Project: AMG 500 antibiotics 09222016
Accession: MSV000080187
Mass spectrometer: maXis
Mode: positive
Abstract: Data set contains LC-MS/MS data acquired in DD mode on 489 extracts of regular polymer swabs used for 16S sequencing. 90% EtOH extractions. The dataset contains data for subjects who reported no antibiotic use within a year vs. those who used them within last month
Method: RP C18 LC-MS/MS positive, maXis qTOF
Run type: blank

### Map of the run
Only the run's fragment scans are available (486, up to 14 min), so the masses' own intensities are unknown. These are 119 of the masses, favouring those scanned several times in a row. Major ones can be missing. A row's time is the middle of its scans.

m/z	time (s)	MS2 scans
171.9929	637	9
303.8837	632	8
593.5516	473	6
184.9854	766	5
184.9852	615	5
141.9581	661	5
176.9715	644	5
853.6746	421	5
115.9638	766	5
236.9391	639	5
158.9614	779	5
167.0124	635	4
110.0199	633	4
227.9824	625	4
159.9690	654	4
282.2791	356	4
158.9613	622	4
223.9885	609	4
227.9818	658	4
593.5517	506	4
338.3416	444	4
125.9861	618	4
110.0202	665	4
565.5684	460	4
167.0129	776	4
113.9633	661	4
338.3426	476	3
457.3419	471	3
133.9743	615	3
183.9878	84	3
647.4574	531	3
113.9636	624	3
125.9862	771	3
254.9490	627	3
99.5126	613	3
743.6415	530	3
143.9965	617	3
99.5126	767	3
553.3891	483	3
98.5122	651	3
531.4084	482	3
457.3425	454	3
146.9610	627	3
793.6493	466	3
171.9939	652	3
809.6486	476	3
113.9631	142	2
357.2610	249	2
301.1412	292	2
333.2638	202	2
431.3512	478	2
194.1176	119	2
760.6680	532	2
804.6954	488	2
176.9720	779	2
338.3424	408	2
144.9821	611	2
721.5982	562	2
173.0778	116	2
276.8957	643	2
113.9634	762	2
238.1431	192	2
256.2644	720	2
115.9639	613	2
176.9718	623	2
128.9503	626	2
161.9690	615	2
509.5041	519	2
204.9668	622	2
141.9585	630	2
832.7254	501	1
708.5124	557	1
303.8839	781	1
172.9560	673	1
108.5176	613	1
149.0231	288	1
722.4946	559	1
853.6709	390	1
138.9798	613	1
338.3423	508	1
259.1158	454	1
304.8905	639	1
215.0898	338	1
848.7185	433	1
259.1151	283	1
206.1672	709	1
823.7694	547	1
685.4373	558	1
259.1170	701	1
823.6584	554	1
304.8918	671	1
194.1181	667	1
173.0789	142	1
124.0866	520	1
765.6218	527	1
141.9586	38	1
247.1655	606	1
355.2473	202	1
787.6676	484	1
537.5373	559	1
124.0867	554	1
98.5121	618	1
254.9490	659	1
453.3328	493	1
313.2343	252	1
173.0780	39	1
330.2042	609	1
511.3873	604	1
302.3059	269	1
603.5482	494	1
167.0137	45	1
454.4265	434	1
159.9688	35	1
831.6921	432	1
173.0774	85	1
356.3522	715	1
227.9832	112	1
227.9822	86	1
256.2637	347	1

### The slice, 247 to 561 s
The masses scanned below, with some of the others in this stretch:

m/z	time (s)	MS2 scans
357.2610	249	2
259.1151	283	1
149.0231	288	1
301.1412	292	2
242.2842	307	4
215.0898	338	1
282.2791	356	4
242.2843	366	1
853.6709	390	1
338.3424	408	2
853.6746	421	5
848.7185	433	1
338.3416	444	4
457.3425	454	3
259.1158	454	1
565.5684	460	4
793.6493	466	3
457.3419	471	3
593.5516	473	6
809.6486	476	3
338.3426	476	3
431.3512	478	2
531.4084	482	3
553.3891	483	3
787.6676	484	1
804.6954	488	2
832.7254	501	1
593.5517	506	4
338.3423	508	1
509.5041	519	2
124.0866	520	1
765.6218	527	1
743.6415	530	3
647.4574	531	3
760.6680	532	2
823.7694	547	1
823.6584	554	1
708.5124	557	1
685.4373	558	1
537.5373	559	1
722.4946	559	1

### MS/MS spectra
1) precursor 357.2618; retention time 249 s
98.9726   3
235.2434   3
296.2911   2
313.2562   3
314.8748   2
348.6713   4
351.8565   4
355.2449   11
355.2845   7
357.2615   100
Ion formula probably C18H38NaO5+. Another ion of the same compound would help confirm this.

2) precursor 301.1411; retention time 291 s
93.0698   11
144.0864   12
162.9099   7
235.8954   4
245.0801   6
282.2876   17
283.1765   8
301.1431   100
Ion C16H22NaO4+, likely [M+Na]+ of C16H22O4; structure open.

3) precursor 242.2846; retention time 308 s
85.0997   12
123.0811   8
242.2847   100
Ion formula C16H36N+; adduct and structure open. This scan alone may not settle the call.

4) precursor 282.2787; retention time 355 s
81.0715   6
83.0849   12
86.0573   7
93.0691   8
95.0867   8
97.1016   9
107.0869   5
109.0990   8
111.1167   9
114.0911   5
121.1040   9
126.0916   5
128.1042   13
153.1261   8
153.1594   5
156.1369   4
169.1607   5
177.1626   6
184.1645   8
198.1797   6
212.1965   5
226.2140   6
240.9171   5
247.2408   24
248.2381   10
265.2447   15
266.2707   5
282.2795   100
A weak lead: FA 18:1 amide, C18H35NO, [M+H]+.

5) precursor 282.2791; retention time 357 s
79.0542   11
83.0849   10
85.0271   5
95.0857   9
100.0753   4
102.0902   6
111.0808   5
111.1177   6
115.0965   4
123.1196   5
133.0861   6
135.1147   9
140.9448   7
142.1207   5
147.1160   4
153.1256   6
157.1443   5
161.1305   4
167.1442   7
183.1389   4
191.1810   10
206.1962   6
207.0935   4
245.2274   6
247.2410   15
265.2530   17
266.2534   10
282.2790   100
Ion formula C18H36NO+; adduct and structure open.

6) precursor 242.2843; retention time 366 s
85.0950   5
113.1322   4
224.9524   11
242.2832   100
Ion formula C16H36N+; adduct and structure open.

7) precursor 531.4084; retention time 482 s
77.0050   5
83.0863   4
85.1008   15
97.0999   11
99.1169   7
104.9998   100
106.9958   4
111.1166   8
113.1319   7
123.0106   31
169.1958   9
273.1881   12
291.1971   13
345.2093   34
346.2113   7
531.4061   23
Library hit: CCCCCCCCCCCCOC(=O)CCSCCC(=O)OCCCCCCC(O)CCCCC; C30H58O5S; [M+H]+. Chain isomers are possible. Class: Organic acids and derivatives > Carboxylic acids and derivatives.
Fragment ions:
531.4061 precursor
345.2093 C18H33O4S+
273.1881 C15H29O2S+
169.1958 C12H25+
123.0106 C3H7O3S+
113.1319 C8H17+
111.1166 C8H15+
104.9998 C3H5O2S+
99.1169 C7H15+
85.1008 C6H13+
83.0863 C6H11+
77.0050 C2H5OS+

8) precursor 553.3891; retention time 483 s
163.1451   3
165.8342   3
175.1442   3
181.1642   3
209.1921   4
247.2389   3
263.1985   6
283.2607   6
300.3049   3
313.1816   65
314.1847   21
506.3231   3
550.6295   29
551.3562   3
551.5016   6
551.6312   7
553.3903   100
Appears at about the same time as scan 7, and together they fit one molecule, C30H58O5S, as [M+H]+ there and [M+Na]+ here. So this ion is probably C30H58NaO5S+.
Fragment ions:
553.3903 precursor
263.1985 C15H28NaO2+
Structure candidates for C30H58O5S [M+Na]+, most likely first:
Didodecyl 3,3'-sulphinylbispropionate, CCCCCCCCCCCCOC(=O)CC[S+]([O-])CCC(=O)OCCCCCCCCCCCC, p=0.12
not listed, p=0.88

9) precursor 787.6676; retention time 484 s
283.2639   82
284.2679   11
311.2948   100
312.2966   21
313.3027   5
[M+H]+ of C46H90O9; a weak lead is CCCCCCCCCCCCCCCCCC(=O)OCCOCCOCCOCCOCCOCCOC(=O)CCCCCCCCCCCCCCC or something close to it. Confidence 0.65.
Fragment ions:
311.2948 C20H39O2+
283.2639 C18H35O2+

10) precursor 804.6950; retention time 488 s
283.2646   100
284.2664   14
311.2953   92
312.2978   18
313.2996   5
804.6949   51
Appears at about the same time as scan 9, and the two masses fit one molecule, C46H90O9, as [M+H]+ there and [M+NH4]+ here. [M+NH4]+ of C46H90O9; probably CCCCCCCCCCCCCCCCCC(=O)OCCOCCOCCOCCOCCOCCOC(=O)CCCCCCCCCCCCCCC or a near isomer. Confidence 0.73.
Fragment ions:
804.6949 precursor
311.2953 C20H39O2+
283.2646 C18H35O2+

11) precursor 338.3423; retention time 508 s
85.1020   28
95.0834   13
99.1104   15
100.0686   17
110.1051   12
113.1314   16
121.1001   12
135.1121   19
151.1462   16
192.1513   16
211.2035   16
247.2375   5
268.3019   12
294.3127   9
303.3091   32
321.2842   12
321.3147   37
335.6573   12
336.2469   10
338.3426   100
Ion formula C22H44NO+; adduct and structure open.

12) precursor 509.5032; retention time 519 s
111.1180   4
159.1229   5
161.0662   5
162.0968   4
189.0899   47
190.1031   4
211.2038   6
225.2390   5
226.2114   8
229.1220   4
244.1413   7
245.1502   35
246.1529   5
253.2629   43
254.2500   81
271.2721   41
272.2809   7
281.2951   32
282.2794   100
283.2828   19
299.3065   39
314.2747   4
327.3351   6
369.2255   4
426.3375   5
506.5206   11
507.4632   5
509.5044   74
Ion formula C32H65N2O2+; adduct and structure open. This scan alone may not settle the call.

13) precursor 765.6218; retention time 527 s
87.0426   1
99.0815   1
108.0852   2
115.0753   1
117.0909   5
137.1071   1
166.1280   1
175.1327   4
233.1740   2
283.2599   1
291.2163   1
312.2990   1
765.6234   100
[M+Na]+ of C44H86O8; a weak lead is CCCCCCCCCCCCCCCCCC(=O)OCCOCCOCCOCCOCCOC(=O)CCCCCCCCCCCCCCC or something close to it. Another ion of the same compound would help confirm this. Confidence 0.69.
Fragment ions:
765.6234 precursor
291.2163 C15H31O5+
233.1740 C12H25O4+
175.1327 C9H19O3+
117.0909 C6H13O2+
115.0753 C6H11O2+

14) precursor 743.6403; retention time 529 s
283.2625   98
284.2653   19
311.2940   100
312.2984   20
Elutes with scan 13, and together they fit one molecule, C44H86O8, as [M+Na]+ there and [M+H]+ here. The ion is then C44H87O8+.
Fragment ions:
311.2940 C20H39O2+
283.2625 C18H35O2+
Structure candidates for C44H86O8 [M+H]+, most likely first:
CCCCCCCCCCCCCCCCCC(=O)OCCOCCOCCOCCOCCOC(=O)CCCCCCCCCCCCCCC, p=0.45
not listed, p=0.55

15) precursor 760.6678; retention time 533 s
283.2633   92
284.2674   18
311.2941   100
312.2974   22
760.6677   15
[M+NH4]+ of C44H86O8; a weak lead is CCCCCCCCCCCCCCCCCC(=O)OCCOCCOCCOCCOCCOC(=O)CCCCCCCCCCCCCCC or something close to it. Confidence 0.68. Likely class: Glycerolipids.
Fragment ions:
760.6677 precursor
311.2941 C20H39O2+
283.2633 C18H35O2+

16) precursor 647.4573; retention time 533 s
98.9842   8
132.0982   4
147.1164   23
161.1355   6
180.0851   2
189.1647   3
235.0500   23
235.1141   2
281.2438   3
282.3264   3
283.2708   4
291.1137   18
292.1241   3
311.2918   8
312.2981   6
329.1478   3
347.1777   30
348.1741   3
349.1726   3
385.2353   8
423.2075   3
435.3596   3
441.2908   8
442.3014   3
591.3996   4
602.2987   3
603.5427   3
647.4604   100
Ion formula probably C42H64O3P+. This scan alone may not settle the call. Confidence 0.78.
Fragment ions:
647.4604 precursor
591.3996 C38H56O3P+
423.2075 C26H32O3P+
291.1137 C16H20O3P+
189.1647 C14H21+
147.1164 C11H15+
Structure candidates for C42H63O3P [M+H]+, most likely first:
Irgafos 168, CC(C)(C)c1ccc(OP(Oc2ccc(C(C)(C)C)cc2C(C)(C)C)Oc2ccc(C(C)(C)C)cc2C(C)(C)C)c(C(C)(C)C)c1, p=0.31
not listed, p=0.69

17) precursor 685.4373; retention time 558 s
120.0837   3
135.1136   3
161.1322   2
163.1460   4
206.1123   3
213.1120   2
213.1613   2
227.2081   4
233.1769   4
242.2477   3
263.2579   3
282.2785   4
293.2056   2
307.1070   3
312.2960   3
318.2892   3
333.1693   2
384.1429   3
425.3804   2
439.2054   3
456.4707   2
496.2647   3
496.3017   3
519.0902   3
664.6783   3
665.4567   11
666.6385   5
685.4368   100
Ion formula probably C42H63NaO4P+. Another ion of the same compound would help confirm this.

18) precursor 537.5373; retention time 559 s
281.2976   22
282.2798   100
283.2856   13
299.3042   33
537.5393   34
[M+H]+ of C34H68N2O2; a weak lead is N-[2-(hexadecanoylamino)ethyl]hexadecanamide, CCCCCCCCCCCCCCCC(=O)NCCNC(=O)CCCCCCCCCCCCCCC or something close to it. Confidence 0.67. Likely class: Fatty Acyls.
Fragment ions:
537.5393 precursor
299.3042 C18H39N2O+
282.2798 C18H36NO+

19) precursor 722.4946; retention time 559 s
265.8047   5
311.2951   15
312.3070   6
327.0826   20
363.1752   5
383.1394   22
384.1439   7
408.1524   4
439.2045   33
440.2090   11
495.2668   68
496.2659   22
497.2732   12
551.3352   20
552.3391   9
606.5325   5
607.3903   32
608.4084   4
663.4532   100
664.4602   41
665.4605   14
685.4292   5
Ion formula probably C44H69NO5P+. Confidence 0.58.
Fragment ions:
664.4602 C42H65O4P+•
663.4532 C42H64O4P+
607.3903 C38H56O4P+
495.2668 C30H40O4P+
439.2045 C26H32O4P+
383.1394 C22H24O4P+
363.1752 C27H23O+
311.2951 C20H39O2+

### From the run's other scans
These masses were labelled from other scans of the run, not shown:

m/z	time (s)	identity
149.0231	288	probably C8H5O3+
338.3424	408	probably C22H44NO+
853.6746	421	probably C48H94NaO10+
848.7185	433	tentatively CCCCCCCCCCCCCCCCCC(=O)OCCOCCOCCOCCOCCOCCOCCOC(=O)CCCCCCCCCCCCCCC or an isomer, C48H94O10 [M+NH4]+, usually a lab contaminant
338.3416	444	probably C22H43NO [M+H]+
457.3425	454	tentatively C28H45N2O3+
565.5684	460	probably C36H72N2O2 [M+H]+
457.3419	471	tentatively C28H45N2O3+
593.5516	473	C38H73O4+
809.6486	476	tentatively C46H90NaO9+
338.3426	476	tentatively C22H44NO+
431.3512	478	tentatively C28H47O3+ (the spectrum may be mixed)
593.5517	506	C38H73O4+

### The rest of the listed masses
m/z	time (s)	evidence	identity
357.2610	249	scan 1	tentatively C18H38NaO5+
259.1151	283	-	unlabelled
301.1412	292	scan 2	probably C16H22O4 [M+Na]+
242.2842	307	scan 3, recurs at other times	probably C16H36N+ (perhaps background, or a peak's tail)
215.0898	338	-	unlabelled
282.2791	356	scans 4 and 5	tentatively FA 18:1 amide, C18H35NO [M+H]+, usually a lab contaminant
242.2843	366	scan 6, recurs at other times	probably C16H36N+ (perhaps background, or a peak's tail)
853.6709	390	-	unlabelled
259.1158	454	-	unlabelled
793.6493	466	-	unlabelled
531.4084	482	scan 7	putatively CCCCCCCCCCCCOC(=O)CCSCCC(=O)OCCCCCCC(O)CCCCC or an isomer, C30H58O5S [M+H]+, usually a lab contaminant
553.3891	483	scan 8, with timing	probably [M+Na]+ of the molecule that gives 531.4084 (putatively CCCCCCCCCCCCOC(=O)CCSCCC(=O)OCCCCCCC(O)CCCCC or an isomer), usually a lab contaminant
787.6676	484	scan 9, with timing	probably [M+H]+ of the molecule that gives 804.6954 (C46H90O9), usually a lab contaminant
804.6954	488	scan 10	likely CCCCCCCCCCCCCCCCCC(=O)OCCOCCOCCOCCOCCOCCOC(=O)CCCCCCCCCCCCCCC or an isomer, C46H90O9 [M+NH4]+, usually a lab contaminant
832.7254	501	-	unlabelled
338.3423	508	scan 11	probably C22H44NO+
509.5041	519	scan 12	probably C32H65N2O2+
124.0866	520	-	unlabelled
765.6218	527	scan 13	tentatively CCCCCCCCCCCCCCCCCC(=O)OCCOCCOCCOCCOCCOC(=O)CCCCCCCCCCCCCCC or an isomer, C44H86O8 [M+Na]+, usually a lab contaminant
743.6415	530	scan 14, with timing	probably [M+H]+ of the molecule that gives 760.6680 (C44H86O8), usually a lab contaminant
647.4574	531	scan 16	tentatively C42H64O3P+
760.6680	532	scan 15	tentatively CCCCCCCCCCCCCCCCCC(=O)OCCOCCOCCOCCOCCOC(=O)CCCCCCCCCCCCCCC or an isomer, C44H86O8 [M+NH4]+, usually a lab contaminant
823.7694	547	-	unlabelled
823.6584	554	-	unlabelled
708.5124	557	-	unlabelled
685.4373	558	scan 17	tentatively C42H63NaO4P+
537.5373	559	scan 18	tentatively N-[2-(hexadecanoylamino)ethyl]hexadecanamide or an isomer, C34H68N2O2 [M+H]+, usually a lab contaminant
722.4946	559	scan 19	tentatively C44H69NO5P+

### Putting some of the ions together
- At 482 s, 2 masses probably come from one molecule, putatively CCCCCCCCCCCCOC(=O)CCSCCC(=O)OCCCCCCC(O)CCCCC or an isomer (C30H58O5S), usually a lab contaminant: 531.4084 [M+H]+ and 553.3891 [M+Na]+.
- At 488 s, 2 masses probably come from one molecule, likely CCCCCCCCCCCCCCCCCC(=O)OCCOCCOCCOCCOCCOCCOC(=O)CCCCCCCCCCCCCCC or an isomer (C46H90O9), usually a lab contaminant: 804.6954 [M+NH4]+ and 787.6676 [M+H]+.
- At 532 s, 2 masses probably come from one molecule, tentatively CCCCCCCCCCCCCCCCCC(=O)OCCOCCOCCOCCOCCOC(=O)CCCCCCCCCCCCCCC or an isomer (C44H86O8), usually a lab contaminant: 760.6680 [M+NH4]+ and 743.6415 [M+H]+.